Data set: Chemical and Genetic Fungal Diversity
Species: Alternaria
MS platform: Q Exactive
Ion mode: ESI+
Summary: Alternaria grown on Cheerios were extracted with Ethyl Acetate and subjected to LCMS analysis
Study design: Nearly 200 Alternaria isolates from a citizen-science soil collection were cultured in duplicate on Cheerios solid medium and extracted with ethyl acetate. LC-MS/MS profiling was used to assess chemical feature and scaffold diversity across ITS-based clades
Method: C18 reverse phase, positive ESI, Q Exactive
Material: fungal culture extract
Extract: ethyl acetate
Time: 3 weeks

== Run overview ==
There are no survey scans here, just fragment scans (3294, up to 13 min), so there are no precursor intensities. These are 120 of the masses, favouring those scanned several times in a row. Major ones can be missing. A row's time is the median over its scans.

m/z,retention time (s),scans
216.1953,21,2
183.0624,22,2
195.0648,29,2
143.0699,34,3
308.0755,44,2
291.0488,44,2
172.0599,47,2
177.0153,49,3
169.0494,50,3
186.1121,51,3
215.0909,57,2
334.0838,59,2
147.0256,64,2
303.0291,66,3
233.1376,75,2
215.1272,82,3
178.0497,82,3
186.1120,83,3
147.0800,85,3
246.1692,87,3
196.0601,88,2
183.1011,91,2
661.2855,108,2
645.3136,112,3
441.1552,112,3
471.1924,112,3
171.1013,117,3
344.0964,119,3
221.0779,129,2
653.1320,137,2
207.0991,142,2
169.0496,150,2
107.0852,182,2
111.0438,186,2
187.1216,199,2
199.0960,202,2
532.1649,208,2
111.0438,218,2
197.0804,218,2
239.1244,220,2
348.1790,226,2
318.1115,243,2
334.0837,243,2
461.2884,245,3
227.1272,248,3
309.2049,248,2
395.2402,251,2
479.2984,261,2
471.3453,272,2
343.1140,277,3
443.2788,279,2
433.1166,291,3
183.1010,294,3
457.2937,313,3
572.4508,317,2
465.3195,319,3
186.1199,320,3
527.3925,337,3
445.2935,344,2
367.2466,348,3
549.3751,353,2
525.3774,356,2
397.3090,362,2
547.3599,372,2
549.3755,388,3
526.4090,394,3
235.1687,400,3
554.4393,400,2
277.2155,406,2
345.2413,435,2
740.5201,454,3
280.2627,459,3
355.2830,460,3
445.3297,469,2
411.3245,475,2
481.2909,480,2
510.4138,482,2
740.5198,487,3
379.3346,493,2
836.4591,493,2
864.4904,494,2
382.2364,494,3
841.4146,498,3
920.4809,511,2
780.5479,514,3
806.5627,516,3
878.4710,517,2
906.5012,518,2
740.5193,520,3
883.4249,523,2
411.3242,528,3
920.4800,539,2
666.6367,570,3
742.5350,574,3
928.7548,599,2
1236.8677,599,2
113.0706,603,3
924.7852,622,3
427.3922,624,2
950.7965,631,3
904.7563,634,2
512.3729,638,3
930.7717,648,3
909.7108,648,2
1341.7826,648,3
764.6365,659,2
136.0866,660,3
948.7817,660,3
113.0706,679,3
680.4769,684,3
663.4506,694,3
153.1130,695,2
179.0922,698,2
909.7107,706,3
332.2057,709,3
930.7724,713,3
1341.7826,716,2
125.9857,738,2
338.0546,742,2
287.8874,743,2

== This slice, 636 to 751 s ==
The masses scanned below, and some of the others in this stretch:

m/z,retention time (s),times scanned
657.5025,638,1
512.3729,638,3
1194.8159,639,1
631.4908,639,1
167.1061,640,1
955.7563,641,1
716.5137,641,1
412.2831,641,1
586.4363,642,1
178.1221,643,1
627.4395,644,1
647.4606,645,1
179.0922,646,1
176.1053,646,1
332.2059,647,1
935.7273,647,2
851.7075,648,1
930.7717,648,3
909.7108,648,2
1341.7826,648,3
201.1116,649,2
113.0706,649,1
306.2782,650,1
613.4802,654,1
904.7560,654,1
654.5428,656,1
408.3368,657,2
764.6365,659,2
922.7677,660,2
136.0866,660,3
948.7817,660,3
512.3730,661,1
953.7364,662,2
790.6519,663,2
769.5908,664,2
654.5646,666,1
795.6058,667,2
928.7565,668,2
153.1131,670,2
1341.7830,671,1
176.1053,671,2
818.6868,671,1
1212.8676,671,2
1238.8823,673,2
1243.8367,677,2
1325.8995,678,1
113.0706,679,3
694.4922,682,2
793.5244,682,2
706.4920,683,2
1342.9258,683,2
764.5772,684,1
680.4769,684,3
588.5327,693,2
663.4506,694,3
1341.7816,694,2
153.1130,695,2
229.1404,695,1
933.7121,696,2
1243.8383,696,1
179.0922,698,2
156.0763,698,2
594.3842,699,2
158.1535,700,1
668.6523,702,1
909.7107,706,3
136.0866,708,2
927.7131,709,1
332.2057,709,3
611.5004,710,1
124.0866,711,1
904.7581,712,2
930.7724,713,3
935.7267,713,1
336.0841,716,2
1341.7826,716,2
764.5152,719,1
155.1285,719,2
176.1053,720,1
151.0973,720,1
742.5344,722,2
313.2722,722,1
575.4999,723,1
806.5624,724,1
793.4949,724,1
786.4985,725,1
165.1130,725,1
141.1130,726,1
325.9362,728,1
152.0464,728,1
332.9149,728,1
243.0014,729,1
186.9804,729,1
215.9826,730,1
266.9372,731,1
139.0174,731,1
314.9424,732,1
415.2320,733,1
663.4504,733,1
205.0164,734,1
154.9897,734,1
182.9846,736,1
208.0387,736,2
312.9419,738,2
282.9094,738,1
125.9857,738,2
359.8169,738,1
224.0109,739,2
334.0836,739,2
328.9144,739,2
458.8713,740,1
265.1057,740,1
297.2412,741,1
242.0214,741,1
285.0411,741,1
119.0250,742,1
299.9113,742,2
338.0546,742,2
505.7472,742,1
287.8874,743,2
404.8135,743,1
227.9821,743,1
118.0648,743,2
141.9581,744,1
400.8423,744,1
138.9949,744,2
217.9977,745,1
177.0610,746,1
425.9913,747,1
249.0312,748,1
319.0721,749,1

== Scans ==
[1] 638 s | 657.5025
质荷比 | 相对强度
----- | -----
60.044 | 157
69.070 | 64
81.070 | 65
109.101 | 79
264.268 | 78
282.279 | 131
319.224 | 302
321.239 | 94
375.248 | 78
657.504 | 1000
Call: Ion formula probably C39H70NaO6+.

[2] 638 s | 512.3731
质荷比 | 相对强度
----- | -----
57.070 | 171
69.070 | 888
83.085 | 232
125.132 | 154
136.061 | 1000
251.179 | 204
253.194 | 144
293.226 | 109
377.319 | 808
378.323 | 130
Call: Fragments with one fitting formula: 136.061 C5H6N5+, 125.132 C9H17+, 83.085 C6H11+, 69.070 C5H9+, 57.070 C4H9+.

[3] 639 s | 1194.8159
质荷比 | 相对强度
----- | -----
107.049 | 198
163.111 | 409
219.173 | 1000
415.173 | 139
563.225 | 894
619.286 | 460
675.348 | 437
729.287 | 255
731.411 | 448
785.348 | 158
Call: [M+NH4]+ of C73H108O12, probably Antioxidant 1010, CC(C)(C)c1cc(CCC(=O)OCC(COC(=O)CCc2cc(C(C)(C)C)c(O)c(C(C)(C)C)c2)(COC(=O)CCc2cc(C(C)(C)C)c(O)c(C(C)(C)C)c2)COC(=O)CCc2cc(C(C)(C)C)c(O)c(C(C)(C)C)c2)cc(C(C)(C)C)c1O.
Chance of each structure for C73H108O12 [M+NH4]+:
- Antioxidant 1010, CC(C)(C)c1cc(CCC(=O)OCC(COC(=O)CCc2cc(C(C)(C)C)c(O)c(C(C)(C)C)c2)(COC(=O)CCc2cc(C(C)(C)C)c(O)c(C(C)(C)C)c2)COC(=O)CCc2cc(C(C)(C)C)c(O)c(C(C)(C)C)c2)cc(C(C)(C)C)c1O 0.84
- something else 0.16

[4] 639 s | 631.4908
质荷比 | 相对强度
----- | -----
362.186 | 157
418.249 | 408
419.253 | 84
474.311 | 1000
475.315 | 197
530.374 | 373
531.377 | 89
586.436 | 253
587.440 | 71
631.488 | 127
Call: Ion formula probably C37H68NaO6+. A better scan would help confirm this. Much of the strong signal is not assigned to this ion.

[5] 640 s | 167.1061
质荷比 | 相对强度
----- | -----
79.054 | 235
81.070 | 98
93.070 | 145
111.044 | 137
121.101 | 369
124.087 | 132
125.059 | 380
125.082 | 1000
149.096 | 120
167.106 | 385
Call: Mass differences fit H2O to 149.096, C3H6 to 125.059, C4H8 to 111.044. Ion C10H15O2+, likely [M+H]+ of C10H14O2; structure open.
Chance of each structure for C10H14O2 [M+H]+:
- Perillic acid, C=C(C)C1CC=C(C(=O)O)CC1 0.10
- 6-Pentyl-2H-pyran-2-one, CCCCCc1cccc(=O)o1 0.05
- Nepetalactone, CC1=COC(=O)C2C(C)CCC12 0.05
- something else 0.80

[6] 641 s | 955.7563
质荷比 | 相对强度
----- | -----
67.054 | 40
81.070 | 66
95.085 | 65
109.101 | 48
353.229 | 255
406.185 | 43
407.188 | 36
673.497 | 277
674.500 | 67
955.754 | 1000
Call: Ion formula probably C57H104NaO9+.

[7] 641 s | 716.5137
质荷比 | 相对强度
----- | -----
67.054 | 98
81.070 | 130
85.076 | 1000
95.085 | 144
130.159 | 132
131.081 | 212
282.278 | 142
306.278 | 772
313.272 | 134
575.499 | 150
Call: Ion formula probably C36H70N5O9+. Another ion of the same compound would help confirm this.

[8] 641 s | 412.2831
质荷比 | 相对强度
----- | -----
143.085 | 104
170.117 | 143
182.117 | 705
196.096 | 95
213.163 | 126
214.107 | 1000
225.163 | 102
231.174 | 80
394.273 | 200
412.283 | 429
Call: Mass differences fit H2O to 394.273. Composition C26H38NO3+; not identified further.

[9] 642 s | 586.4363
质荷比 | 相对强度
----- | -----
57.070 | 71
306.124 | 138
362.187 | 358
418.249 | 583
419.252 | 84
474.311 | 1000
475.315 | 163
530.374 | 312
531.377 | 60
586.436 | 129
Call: Mass differences fit C4H8 to 530.374. Ion C36H61NO3P+, likely [M+H]+ of C36H60NO3P; structure open. Likely class: Benzene and substituted derivatives.
Chance of each structure for C36H60NO3P [M+H]+:
- CCCCN(CCCC)P(=O)(Oc1ccc(C(C)(C)C)cc1C(C)(C)C)Oc1ccc(C(C)(C)C)cc1C(C)(C)C (in silico) 0.11
- CC(C)(C)c1cc(C(C)(C)C)c(OP(N)(=O)Oc2c(C(C)(C)C)cc(C(C)(C)C)cc2C(C)(C)C)c(C(C)(C)C)c1 (in silico) 0.03
- something else 0.86

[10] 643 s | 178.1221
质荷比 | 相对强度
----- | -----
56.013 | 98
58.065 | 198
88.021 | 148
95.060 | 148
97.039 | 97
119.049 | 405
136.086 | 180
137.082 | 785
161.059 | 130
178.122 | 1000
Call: Mass differences fit C3H9N to 119.049. Composition C11H16NO+; not identified further.

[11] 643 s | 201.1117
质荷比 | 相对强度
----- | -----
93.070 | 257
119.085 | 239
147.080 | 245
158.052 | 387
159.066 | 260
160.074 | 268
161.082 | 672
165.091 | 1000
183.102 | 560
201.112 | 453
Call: Mass differences fit H2O to 183.102, 2 H2O to 165.091, C3H6 to 159.066, 3 H2O to 147.080. Ion C10H17O4+, likely [M+H]+ of C10H16O4; structure open.

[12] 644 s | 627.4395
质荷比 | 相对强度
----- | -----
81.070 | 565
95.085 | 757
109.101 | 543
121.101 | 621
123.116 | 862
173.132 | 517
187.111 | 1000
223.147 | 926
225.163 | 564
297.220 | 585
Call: Fragments with one fitting formula: 173.132 C13H17+, 123.116 C9H15+, 109.101 C8H13+, 95.085 C7H11+, 81.070 C6H9+. Candidate ion formulas, none certain: C42H59O4+, score 0.65. Top candidate: [M+H]+ of C42H58O4.

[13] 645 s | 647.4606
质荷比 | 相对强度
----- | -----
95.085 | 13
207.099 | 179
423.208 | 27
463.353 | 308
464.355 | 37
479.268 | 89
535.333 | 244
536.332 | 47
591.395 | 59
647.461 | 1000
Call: Ion formula probably C40H64NaO5+. Another ion of the same compound would help confirm this.

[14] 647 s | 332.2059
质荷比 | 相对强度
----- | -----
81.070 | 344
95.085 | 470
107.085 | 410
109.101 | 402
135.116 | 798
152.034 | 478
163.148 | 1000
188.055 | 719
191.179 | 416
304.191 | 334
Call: Ion formula probably C16H30NO6+. A better scan would help confirm this.

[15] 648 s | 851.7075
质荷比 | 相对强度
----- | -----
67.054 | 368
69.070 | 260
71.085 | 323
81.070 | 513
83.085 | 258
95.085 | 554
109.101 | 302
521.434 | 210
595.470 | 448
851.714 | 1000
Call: Ion formula probably C55H95O6+. A better scan would help confirm this.

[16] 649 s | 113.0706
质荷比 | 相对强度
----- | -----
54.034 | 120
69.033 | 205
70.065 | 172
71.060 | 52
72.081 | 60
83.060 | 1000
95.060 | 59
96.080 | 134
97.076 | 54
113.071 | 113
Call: Mass differences fit CH2O to 83.060, HNCO to 70.065. Ion C5H9N2O+, likely [M+H]+ of C5H8N2O; structure open.

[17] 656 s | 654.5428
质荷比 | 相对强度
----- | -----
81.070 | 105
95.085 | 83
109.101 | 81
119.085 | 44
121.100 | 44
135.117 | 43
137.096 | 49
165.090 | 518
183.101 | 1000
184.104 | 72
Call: Fragments with one fitting formula: 109.101 C8H13+, 95.085 C7H11+, 81.070 C6H9+. Candidate ion formulas, none certain: C42H72NO4+, score 0.76. Top candidate: [M+NH4]+ of C42H68O4.

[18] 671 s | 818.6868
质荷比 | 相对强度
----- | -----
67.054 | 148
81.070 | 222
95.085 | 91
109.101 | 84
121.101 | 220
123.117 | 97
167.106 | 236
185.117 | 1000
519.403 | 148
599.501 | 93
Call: Fragments with one fitting formula: 167.106 C10H15O2+, 123.117 C9H15+, 95.085 C7H11+, 81.070 C6H9+, 67.054 C5H7+.

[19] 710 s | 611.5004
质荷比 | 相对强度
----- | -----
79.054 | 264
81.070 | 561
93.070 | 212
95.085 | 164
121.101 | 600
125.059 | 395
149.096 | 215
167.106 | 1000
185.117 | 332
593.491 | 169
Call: Formula C40H66O4 ([M+H]+), rings plus double bonds: 8. No structure assigned.

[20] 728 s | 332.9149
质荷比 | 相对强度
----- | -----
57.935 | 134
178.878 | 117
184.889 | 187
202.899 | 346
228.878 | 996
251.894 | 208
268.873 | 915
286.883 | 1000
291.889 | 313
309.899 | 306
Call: Reads as inorganic or metal-containing ion.

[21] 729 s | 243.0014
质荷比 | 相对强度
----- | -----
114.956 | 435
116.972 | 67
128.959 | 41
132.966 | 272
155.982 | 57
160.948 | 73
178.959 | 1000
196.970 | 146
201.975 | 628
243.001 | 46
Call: Reads as inorganic or metal-containing ion.

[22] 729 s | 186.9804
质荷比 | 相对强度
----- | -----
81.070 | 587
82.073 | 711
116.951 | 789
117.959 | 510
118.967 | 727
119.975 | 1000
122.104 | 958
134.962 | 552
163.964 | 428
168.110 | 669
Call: Reads as inorganic or metal-containing ion. A better scan would help confirm this.

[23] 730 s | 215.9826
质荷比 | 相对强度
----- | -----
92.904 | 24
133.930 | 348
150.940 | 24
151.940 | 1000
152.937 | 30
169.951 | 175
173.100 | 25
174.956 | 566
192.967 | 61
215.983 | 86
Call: Reads as inorganic or metal-containing ion.

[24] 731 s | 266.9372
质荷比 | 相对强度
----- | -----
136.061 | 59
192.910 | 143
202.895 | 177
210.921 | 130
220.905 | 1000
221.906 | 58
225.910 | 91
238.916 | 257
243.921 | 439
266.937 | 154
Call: Reads as inorganic or metal-containing ion.

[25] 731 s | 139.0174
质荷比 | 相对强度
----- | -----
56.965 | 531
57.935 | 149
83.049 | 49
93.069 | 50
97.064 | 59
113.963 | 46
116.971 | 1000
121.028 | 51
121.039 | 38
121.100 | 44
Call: Reads as inorganic or metal-containing ion.

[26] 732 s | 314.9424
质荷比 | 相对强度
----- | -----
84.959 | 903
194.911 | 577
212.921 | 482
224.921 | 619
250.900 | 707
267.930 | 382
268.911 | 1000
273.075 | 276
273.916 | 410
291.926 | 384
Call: Reads as inorganic or metal-containing ion.

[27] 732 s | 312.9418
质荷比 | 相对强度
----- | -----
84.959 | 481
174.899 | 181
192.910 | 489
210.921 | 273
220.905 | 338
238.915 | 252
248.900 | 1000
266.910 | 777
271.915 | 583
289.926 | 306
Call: Reads as inorganic or metal-containing ion.

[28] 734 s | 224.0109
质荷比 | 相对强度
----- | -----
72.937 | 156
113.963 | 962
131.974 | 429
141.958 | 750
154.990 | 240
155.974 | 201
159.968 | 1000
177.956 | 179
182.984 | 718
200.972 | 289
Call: Reads as inorganic or metal-containing ion.

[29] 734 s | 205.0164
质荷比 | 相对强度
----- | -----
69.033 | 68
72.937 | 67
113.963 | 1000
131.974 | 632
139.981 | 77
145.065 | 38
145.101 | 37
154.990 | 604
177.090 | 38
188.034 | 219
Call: Reads as iron adduct ion (FeC7H9N4+).

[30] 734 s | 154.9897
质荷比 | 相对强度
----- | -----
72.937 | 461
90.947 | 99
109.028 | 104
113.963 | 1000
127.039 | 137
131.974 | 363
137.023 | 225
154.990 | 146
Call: Reads as inorganic or metal-containing ion.

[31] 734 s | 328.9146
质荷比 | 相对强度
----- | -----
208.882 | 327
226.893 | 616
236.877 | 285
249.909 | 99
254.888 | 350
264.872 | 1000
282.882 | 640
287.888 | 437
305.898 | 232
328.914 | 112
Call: Reads as inorganic or metal-containing ion.

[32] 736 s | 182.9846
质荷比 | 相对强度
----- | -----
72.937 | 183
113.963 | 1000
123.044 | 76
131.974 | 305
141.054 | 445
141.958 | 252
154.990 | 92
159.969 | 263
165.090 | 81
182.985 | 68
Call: Reads as inorganic or metal-containing ion.

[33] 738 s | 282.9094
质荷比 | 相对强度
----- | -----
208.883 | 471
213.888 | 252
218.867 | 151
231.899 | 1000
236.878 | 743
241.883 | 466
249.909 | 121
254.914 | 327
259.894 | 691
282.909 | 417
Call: Reads as inorganic or metal-containing ion.

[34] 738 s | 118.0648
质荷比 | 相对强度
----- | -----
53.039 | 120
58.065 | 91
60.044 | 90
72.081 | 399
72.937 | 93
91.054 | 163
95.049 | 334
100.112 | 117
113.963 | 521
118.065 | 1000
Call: Mass differences fit HCN to 91.054. Composition C8H8N+; not identified further.

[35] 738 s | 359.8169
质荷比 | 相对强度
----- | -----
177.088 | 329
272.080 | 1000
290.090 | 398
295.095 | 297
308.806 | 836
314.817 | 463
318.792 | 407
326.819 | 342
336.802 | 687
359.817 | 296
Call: Reads as inorganic or metal-containing ion.

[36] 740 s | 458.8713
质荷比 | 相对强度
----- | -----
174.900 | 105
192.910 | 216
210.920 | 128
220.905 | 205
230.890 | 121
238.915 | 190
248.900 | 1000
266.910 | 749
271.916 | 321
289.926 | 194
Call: Reads as inorganic or metal-containing ion.

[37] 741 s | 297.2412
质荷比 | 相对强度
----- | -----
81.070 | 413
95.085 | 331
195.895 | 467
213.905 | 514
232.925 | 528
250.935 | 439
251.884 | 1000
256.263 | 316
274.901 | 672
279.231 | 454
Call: Mass differences fit H2O to 279.231. Composition C18H33O3+; not identified further. Much of the strong signal is not assigned to this ion.

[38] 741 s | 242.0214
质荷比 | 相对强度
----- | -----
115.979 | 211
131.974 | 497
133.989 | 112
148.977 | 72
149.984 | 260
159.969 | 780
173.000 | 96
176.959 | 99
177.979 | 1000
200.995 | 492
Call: Reads as inorganic or metal-containing ion.

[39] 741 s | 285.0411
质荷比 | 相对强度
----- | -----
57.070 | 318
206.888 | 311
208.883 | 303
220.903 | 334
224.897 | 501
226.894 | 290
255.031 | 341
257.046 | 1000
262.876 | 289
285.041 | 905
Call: Mass differences fit CO to 257.046, CH2O to 255.031. Fragments with one fitting formula: 57.070 C4H9+.

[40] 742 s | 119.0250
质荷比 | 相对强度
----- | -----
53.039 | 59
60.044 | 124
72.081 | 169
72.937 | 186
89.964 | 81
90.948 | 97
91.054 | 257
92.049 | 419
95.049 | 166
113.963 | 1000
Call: Fragments with one fitting formula: 53.039 C4H5+.

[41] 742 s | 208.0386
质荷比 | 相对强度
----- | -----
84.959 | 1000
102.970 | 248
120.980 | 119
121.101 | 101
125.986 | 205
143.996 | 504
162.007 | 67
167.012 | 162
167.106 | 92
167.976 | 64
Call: Reads as calcium adduct ion (CaC7H10N3O2+).

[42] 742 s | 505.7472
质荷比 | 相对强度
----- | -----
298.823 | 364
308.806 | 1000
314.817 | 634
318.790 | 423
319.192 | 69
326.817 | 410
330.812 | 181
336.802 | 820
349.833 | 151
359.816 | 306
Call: Reads as inorganic or metal-containing ion.

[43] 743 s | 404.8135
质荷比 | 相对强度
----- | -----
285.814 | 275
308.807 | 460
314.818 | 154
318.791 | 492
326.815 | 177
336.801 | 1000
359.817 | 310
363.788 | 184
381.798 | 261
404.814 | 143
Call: Reads as inorganic or metal-containing ion.

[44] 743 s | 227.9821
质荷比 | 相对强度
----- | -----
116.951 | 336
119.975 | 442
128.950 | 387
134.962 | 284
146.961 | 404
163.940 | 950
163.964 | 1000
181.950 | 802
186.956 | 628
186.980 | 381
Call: Reads as inorganic or metal-containing ion.

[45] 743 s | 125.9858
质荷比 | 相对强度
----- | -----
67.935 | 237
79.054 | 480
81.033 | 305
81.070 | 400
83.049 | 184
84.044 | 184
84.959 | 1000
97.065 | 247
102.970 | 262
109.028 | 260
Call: Unassigned.

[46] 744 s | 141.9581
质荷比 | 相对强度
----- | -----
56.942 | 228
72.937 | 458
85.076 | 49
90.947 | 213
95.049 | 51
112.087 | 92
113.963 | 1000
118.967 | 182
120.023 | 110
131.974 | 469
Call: Reads as inorganic or metal-containing ion.

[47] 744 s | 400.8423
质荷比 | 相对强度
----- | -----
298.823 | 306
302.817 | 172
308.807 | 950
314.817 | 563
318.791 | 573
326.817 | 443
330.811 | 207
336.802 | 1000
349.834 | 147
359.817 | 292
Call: Reads as inorganic or metal-containing ion.

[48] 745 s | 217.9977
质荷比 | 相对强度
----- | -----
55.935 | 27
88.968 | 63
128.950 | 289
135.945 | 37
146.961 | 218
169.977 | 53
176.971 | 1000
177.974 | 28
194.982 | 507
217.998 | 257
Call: Reads as inorganic or metal-containing ion.

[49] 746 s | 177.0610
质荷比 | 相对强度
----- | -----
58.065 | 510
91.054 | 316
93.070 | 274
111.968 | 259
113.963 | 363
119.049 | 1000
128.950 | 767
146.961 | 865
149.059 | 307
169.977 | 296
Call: No annotation.

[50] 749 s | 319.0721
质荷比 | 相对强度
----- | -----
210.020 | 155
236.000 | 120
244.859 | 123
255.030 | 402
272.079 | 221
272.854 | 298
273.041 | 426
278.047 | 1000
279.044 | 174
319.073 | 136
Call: Reads as iron adduct ion (FeC14H19N2O3+).

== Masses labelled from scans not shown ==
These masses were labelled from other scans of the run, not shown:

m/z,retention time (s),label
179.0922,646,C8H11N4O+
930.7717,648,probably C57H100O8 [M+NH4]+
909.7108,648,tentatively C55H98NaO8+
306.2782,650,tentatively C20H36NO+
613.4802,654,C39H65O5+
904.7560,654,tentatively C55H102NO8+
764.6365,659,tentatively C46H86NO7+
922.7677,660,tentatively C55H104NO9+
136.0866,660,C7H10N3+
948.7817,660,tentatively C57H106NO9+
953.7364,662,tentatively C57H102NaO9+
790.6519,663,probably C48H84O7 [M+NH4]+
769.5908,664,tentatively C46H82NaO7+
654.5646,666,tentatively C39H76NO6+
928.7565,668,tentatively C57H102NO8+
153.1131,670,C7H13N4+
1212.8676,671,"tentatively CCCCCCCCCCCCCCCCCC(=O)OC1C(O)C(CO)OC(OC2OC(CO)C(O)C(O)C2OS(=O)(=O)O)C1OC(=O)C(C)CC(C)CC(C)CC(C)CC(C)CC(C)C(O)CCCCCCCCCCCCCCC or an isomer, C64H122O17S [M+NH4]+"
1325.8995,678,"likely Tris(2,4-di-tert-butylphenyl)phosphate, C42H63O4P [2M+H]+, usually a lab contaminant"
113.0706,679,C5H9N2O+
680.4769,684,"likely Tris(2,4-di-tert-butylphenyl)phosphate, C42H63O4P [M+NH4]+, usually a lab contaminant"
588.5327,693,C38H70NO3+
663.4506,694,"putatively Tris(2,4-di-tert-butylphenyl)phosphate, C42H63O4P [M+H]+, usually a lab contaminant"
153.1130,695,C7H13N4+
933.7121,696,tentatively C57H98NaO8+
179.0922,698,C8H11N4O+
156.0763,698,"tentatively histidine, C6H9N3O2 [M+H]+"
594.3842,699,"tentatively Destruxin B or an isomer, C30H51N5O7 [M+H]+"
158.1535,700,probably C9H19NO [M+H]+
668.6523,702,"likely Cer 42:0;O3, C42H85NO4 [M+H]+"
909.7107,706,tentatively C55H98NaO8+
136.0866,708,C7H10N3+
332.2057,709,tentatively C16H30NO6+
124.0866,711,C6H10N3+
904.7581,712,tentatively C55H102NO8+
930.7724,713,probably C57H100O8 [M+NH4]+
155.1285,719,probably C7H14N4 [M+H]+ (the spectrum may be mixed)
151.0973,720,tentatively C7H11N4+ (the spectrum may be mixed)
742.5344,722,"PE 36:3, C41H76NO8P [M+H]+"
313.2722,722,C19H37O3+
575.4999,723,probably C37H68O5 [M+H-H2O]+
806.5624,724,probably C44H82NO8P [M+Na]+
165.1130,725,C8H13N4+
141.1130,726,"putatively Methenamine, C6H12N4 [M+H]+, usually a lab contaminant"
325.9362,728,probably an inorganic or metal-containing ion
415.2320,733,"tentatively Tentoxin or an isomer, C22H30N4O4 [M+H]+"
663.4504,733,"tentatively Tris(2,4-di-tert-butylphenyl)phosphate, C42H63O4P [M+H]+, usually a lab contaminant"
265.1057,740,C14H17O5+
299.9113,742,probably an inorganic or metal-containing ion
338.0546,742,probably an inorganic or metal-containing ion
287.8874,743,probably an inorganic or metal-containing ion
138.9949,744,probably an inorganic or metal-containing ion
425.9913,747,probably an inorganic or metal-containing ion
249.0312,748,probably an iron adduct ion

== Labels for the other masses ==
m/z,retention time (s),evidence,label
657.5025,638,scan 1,tentatively C39H70NaO6+
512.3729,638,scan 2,not assigned
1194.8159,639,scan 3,"likely Antioxidant 1010, C73H108O12 [M+NH4]+, usually a lab contaminant"
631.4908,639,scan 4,tentatively C37H68NaO6+ (the spectrum may be mixed)
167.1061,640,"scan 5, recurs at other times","probably C10H14O2 [M+H]+ (perhaps background, or a peak's tail)"
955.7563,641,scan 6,tentatively C57H104NaO9+
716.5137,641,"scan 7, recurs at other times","tentatively C36H70N5O9+ (perhaps background, or a peak's tail)"
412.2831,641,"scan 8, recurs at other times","C26H38NO3+ (perhaps background, or a peak's tail)"
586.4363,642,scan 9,probably C36H60NO3P [M+H]+
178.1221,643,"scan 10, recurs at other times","probably C11H16NO+ (perhaps background, or a peak's tail)"
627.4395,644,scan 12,not assigned
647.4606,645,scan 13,tentatively C40H64NaO5+
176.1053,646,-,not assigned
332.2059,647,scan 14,tentatively C16H30NO6+
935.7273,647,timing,probably [M+Na]+ of the molecule that gives 930.7717 (C57H100O8)
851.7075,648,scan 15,tentatively C55H95O6+
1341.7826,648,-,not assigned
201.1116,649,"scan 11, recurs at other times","probably C10H16O4 [M+H]+ (perhaps background, or a peak's tail)"
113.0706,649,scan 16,probably C5H8N2O [M+H]+
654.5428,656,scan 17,not assigned
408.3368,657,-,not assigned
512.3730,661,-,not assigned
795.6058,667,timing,probably [M+Na]+ of the molecule that gives 790.6519 (C48H84O7)
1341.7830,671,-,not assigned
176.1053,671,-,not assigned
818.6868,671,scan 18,not assigned
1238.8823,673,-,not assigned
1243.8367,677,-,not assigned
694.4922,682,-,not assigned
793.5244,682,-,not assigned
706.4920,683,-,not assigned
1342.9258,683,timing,"probably [2M+NH4]+ of the molecule that gives 1325.8995 (likely Tris(2,4-di-tert-butylphenyl)phosphate), usually a lab contaminant"
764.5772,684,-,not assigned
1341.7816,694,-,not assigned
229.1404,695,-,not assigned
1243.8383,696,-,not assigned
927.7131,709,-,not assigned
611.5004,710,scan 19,probably C40H66O4 [M+H]+
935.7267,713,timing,probably [M+Na]+ of the molecule that gives 930.7724 (C57H100O8)
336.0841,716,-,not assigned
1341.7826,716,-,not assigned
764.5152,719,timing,probably [M+Na]+ of the molecule that gives 742.5344 (PE 36:3)
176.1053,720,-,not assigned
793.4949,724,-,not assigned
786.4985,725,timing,probably [M+2Na-H]+ of the molecule that gives 742.5344 (PE 36:3)
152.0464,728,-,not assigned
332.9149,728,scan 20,probably an inorganic or metal-containing ion
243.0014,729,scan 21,probably an inorganic or metal-containing ion
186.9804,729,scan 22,probably an inorganic or metal-containing ion
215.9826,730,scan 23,probably an inorganic or metal-containing ion
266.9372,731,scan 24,probably an inorganic or metal-containing ion
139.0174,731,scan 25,probably an inorganic or metal-containing ion
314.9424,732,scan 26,probably an inorganic or metal-containing ion
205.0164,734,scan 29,probably an iron adduct ion
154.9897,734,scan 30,probably an inorganic or metal-containing ion
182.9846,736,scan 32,probably an inorganic or metal-containing ion
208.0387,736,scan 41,probably a calcium adduct ion
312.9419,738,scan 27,probably an inorganic or metal-containing ion
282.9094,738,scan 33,probably an inorganic or metal-containing ion
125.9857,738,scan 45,not assigned
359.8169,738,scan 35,probably an inorganic or metal-containing ion
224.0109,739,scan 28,probably an inorganic or metal-containing ion
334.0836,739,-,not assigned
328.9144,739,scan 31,probably an inorganic or metal-containing ion
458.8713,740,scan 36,probably an inorganic or metal-containing ion
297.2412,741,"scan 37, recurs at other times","probably C18H33O3+ (the spectrum may be mixed) (perhaps background, or a peak's tail)"
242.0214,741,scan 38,probably an inorganic or metal-containing ion
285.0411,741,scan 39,not assigned
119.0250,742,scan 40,not assigned
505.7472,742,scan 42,probably an inorganic or metal-containing ion
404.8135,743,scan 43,probably an inorganic or metal-containing ion
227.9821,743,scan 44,probably an inorganic or metal-containing ion
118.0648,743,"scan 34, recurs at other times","probably C8H8N+ (perhaps background, or a peak's tail)"
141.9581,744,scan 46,probably an inorganic or metal-containing ion
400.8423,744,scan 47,probably an inorganic or metal-containing ion
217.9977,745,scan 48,probably an inorganic or metal-containing ion
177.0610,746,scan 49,not assigned
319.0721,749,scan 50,probably an iron adduct ion

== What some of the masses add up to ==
- At 648 s, 2 masses probably come from one molecule, C57H100O8: 930.7717 [M+NH4]+ and 935.7273 [M+Na]+.
- At 663 s, 2 masses probably come from one molecule, C48H84O7: 790.6519 [M+NH4]+ and 795.6058 [M+Na]+.
- At 678 s, 2 masses probably come from one molecule, likely Tris(2,4-di-tert-butylphenyl)phosphate (C42H63O4P), usually a lab contaminant: 1325.8995 [2M+H]+ and 1342.9258 [2M+NH4]+.
- At 713 s, 2 masses probably come from one molecule, C57H100O8: 930.7724 [M+NH4]+ and 935.7267 [M+Na]+.
- At 722 s, 3 masses probably come from one molecule, PE 36:3 (C41H76NO8P): 742.5344 [M+H]+, 764.5152 [M+Na]+ and 786.4985 [M+2Na-H]+.